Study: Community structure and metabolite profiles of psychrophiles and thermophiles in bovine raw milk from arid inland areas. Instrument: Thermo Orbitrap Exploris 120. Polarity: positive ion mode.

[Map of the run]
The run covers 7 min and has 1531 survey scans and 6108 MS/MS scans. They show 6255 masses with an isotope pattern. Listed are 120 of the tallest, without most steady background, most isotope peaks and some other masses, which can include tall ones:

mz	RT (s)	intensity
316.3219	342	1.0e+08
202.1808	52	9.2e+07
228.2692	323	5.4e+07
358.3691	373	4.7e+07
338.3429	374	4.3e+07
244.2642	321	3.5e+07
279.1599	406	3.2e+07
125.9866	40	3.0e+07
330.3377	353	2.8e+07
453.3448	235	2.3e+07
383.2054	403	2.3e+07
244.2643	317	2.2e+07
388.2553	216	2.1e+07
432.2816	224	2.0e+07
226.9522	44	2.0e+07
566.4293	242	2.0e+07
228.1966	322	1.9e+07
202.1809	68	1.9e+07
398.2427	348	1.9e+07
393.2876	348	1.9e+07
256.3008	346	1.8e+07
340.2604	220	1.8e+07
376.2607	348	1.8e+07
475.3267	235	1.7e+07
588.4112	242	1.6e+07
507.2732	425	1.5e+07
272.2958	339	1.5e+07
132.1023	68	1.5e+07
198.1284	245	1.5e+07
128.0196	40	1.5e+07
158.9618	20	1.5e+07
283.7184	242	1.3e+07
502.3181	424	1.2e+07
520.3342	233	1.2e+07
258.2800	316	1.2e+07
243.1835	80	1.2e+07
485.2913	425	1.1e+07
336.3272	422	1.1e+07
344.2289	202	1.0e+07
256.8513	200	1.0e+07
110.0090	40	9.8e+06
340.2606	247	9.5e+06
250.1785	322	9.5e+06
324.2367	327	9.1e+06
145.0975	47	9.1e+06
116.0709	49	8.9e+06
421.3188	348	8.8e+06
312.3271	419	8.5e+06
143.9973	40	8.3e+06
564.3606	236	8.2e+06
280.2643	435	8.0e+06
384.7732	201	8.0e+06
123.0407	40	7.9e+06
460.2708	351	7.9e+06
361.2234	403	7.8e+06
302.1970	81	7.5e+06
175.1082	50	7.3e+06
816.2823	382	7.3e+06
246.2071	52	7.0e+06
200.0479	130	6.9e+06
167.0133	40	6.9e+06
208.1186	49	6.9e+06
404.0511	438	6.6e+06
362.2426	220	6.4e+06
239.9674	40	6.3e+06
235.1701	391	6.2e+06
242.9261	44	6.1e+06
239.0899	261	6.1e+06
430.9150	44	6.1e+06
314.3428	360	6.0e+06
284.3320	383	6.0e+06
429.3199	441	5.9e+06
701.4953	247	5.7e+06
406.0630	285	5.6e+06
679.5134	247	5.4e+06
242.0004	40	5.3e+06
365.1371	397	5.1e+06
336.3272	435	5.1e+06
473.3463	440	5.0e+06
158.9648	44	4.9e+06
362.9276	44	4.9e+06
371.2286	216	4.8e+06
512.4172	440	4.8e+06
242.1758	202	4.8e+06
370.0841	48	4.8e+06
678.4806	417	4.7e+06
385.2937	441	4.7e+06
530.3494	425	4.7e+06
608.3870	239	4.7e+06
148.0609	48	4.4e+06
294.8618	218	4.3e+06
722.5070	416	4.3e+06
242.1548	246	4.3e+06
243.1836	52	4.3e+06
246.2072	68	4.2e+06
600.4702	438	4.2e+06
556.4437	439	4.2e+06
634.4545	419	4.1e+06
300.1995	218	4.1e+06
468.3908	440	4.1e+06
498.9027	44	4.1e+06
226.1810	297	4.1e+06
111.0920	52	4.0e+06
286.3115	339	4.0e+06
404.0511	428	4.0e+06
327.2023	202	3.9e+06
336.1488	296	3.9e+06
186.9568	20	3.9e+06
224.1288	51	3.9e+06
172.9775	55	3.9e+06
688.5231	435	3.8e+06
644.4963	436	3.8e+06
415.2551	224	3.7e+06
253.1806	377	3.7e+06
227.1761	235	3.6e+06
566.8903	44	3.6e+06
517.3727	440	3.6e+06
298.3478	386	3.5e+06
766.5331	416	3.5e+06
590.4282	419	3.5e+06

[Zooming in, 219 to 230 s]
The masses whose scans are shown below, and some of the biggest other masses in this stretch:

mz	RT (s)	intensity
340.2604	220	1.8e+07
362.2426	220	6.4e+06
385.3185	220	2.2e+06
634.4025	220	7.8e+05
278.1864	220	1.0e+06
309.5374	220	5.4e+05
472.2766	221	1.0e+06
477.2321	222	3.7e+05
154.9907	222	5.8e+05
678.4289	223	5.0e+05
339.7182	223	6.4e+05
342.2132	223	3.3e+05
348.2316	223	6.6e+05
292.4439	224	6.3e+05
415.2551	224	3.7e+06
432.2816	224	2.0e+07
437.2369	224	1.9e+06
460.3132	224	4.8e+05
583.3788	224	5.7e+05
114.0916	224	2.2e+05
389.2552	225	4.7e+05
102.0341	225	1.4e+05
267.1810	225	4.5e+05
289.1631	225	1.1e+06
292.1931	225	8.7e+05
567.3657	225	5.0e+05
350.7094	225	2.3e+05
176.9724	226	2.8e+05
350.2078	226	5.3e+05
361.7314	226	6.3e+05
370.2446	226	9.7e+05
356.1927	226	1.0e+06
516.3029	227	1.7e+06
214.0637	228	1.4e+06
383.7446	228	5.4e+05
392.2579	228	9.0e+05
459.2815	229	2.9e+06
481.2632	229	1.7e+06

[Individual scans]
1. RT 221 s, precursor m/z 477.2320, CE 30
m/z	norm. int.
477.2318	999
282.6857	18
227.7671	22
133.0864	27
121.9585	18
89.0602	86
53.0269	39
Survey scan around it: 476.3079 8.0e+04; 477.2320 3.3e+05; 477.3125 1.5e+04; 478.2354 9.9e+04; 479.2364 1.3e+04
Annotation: Likely formula C20H38O11 ([M+Na]+, ion C20H38NaO11+). Another ion of the same compound would help confirm this. (p = 0.89).
Assigned peaks:
- 477.2318 C20H38NaO11+ (precursor)
- 133.0864 C6H13O3+
- 89.0602 C4H9O2+

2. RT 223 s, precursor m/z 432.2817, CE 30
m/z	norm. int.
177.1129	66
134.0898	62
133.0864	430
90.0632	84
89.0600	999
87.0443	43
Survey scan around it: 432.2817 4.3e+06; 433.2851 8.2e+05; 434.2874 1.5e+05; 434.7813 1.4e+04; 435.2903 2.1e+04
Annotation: Likely Nonaethylene glycol, OCCOCCOCCOCCOCCOCCOCCOCCOCCO (C18H38O10, [M+NH4]+). (p = 0.86). Likely class: Organooxygen compounds.
Candidates for C18H38O10 [M+NH4]+, with the chance of each:
- Nonaethylene glycol, OCCOCCOCCOCCOCCOCCOCCOCCOCCO (0.86)
- something else (0.14)
Assigned peaks:
- 177.1129 C8H17O4+ (piece *CCOCCOCCOCCO)
- 133.0864 C6H13O3+ (piece *CCOCCOCCO)
- 89.0600 C4H9O2+ (piece *CCOCCO)
- 87.0443 C4H7O2+

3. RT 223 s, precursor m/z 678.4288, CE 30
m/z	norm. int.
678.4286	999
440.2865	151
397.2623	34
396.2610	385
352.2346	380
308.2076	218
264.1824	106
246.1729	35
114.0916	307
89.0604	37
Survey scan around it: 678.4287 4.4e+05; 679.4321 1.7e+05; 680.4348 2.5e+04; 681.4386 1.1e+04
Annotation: By mass alone: 114.0916 C6H12NO+, 89.0604 C4H9O2+. No confident formula. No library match.

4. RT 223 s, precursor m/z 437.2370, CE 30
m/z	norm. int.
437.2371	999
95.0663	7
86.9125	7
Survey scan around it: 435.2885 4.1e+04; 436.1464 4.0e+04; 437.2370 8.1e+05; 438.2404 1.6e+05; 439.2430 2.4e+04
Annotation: Appears at about the same time as scan 2, and the two masses fit one molecule, C18H38O10, as [M+NH4]+ there and [M+Na]+ here. The ion is then C18H38NaO10+.

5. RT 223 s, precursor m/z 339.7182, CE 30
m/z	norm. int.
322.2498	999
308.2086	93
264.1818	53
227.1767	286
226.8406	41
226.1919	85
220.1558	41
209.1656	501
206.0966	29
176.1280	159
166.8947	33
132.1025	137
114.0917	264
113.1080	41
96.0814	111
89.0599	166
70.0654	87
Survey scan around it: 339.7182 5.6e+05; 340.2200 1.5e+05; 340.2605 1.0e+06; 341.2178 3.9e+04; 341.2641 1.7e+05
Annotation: By mass alone: 132.1025 C6H14NO2+, 114.0917 C6H12NO+, 96.0814 C6H10N+, 89.0599 C4H9O2+, 70.0654 C4H8N+. No confident formula. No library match. The spectrum may be mixed.

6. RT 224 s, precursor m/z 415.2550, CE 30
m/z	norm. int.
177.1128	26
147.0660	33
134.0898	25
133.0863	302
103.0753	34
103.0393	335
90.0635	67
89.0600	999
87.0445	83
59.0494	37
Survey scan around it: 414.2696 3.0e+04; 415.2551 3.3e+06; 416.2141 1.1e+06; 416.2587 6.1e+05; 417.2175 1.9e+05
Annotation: Appears at about the same time as scan 2, and together they fit one molecule, C18H38O10, as [M+NH4]+ there and [M+H]+ here. Likely Nonaethylene glycol, OCCOCCOCCOCCOCCOCCOCCOCCOCCO (C18H38O10, [M+H]+). (p = 0.81). Likely class: Organooxygen compounds.
Candidates for C18H38O10 [M+H]+, with the chance of each:
- Nonaethylene glycol, OCCOCCOCCOCCOCCOCCOCCOCCOCCO (0.81)
- something else (0.19)
Assigned peaks:
- 133.0863 C6H13O3+ (piece *CCOCCOCCO)
- 103.0393 C4H7O3+
- 89.0600 C4H9O2+ (piece *CCOCCO)
- 87.0445 C4H7O2+

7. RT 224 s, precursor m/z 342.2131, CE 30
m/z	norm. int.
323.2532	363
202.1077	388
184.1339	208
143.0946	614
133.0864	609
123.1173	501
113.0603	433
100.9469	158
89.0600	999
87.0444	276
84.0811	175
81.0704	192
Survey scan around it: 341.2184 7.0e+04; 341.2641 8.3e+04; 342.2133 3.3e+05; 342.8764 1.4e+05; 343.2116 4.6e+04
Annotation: Tentative composition C14H32NO8+. This spectrum alone may not be enough to confirm it. (p = 0.80).
Assigned peaks:
- 184.1339 C10H18NO2+
- 133.0864 C6H13O3+
- 123.1173 C9H15+
- 113.0603 C6H9O2+
- 89.0600 C4H9O2+
- 87.0444 C4H7O2+
- 81.0704 C6H9+

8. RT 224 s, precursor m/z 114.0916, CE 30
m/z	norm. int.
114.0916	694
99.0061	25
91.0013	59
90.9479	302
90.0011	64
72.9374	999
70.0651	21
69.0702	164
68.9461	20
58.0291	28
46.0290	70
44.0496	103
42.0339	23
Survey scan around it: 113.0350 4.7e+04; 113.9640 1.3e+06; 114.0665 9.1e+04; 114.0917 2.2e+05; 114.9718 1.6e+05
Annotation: Likely formula C6H11NO ([M+H]+, ion C6H12NO+). The spectrum may be mixed.

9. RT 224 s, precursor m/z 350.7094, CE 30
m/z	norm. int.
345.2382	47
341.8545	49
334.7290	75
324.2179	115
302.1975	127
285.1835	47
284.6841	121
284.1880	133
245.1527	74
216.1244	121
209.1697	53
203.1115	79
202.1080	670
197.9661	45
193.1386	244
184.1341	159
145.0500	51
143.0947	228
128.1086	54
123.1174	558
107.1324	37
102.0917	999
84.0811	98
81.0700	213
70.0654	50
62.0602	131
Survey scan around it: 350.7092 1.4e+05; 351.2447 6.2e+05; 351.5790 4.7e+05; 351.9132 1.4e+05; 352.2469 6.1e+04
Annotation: By mass alone: 145.0500 C6H9O4+, 123.1174 C9H15+, 102.0917 C5H12NO+, 84.0811 C5H10N+, 81.0700 C6H9+, 62.0602 C2H8NO+. No confident formula. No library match. The spectrum may be mixed.

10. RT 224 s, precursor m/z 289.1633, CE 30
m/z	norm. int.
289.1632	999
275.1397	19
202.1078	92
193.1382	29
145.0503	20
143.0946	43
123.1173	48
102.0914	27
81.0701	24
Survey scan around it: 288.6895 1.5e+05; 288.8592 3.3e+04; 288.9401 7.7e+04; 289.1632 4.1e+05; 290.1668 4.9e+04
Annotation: The ion is C12H26NaO6+. Another ion of the same compound would help confirm this.

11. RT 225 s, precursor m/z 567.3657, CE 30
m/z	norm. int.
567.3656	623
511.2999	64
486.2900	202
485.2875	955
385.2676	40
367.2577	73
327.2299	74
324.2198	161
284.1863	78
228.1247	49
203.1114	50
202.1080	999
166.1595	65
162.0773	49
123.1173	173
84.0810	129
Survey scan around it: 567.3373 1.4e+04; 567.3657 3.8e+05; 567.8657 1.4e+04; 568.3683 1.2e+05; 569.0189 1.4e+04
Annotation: Likely formula C30H50N2O8 ([M+H]+, ion C30H51N2O8+). (p = 0.74).
Assigned peaks:
- 567.3656 C30H51N2O8+ (precursor)
- 485.2875 C24H41N2O8+ loss of C6H10
- 284.1863 C15H26NO4+
- 228.1247 C11H18NO4+
- 202.1080 C9H16NO4+
- 166.1595 C11H20N+
- 162.0773 C6H12NO4+
- 123.1173 C9H15+
- 84.0810 C5H10N+

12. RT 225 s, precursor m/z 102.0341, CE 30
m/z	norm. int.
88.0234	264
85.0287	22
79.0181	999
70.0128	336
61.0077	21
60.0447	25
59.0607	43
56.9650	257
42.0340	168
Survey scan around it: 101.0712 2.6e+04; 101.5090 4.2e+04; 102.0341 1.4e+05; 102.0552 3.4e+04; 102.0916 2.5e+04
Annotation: No confident formula. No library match. The spectrum may be mixed.

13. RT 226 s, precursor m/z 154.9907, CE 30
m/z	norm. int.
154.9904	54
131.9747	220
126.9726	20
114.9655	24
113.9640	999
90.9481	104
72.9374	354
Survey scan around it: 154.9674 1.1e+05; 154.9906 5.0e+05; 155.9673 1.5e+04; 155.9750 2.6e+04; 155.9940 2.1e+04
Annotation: Likely inorganic or metal-containing ion. (p = 0.80)

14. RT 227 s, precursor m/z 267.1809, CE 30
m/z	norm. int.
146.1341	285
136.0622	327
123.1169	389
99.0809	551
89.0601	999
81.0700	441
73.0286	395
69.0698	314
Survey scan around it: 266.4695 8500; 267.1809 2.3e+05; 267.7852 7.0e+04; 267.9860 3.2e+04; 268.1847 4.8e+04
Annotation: Tentative composition C12H27O6+. (p = 0.52).
Assigned peaks:
- 123.1169 C9H15+
- 99.0809 C6H11O+
- 89.0601 C4H9O2+
- 81.0700 C6H9+
- 73.0286 C3H5O2+
- 69.0698 C5H9+

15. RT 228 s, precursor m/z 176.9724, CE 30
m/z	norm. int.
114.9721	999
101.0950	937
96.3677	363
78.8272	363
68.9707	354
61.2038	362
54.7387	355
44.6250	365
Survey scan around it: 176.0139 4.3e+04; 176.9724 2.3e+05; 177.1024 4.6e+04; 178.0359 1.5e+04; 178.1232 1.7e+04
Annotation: Likely inorganic or metal-containing ion. A better scan would help confirm this. (p = 0.78)

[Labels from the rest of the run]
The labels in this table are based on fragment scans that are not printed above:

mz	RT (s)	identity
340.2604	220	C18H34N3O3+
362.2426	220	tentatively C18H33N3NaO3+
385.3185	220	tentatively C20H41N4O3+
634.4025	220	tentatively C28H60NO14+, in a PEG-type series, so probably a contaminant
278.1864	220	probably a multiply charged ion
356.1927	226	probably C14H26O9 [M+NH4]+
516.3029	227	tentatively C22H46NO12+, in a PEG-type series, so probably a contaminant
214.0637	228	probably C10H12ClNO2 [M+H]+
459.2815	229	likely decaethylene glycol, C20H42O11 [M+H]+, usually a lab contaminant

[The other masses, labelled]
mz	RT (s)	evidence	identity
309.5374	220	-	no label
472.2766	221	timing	probably [M+NH4]+ of the molecule that gives 477.2321 (C20H38O11)
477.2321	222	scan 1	probably C20H38O11 [M+Na]+
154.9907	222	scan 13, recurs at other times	probably an inorganic or metal-containing ion (perhaps background, or a peak's tail)
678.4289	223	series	probably a PEG-type polymer or detergent, in a series 44.026 Da apart in neutral mass
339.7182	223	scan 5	no label
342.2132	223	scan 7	tentatively C14H32NO8+
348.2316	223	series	probably a PEG-type polymer or detergent, in a series 44.026 Da apart in neutral mass
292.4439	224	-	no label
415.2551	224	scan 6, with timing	probably [M+H]+ of the molecule that gives 432.2816 (likely Nonaethylene glycol), usually a lab contaminant
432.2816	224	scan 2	likely Nonaethylene glycol, C18H38O10 [M+NH4]+, usually a lab contaminant
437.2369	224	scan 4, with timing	probably [M+Na]+ of the molecule that gives 432.2816 (likely Nonaethylene glycol), usually a lab contaminant
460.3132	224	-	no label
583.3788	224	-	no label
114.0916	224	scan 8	probably C6H11NO [M+H]+ (the spectrum may be mixed)
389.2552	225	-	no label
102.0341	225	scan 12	no label
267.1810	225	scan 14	tentatively C12H27O6+
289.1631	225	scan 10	probably C12H26NaO6+
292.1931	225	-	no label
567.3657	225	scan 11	probably C30H50N2O8 [M+H]+
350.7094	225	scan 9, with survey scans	probably an isotope peak of 350.2078
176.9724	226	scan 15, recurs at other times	probably an inorganic or metal-containing ion (perhaps background, or a peak's tail)
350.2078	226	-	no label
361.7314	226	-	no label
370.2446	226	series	probably a PEG-type polymer or detergent, in a series 44.026 Da apart in neutral mass
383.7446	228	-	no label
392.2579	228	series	probably a PEG-type polymer or detergent, in a series 44.026 Da apart in neutral mass
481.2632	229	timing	probably [M+Na]+ of the molecule that gives 459.2815 (likely decaethylene glycol), usually a lab contaminant

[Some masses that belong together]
- At 222 s, 2 masses probably come from one molecule, C20H38O11: 477.2321 [M+Na]+ and 472.2766 [M+NH4]+.
- At 224 s, 3 masses probably come from one molecule, likely Nonaethylene glycol (C18H38O10), usually a lab contaminant: 432.2816 [M+NH4]+, 415.2551 [M+H]+ and 437.2369 [M+Na]+.
- At 229 s, 2 masses probably come from one molecule, likely decaethylene glycol (C20H42O11), usually a lab contaminant: 459.2815 [M+H]+ and 481.2632 [M+Na]+.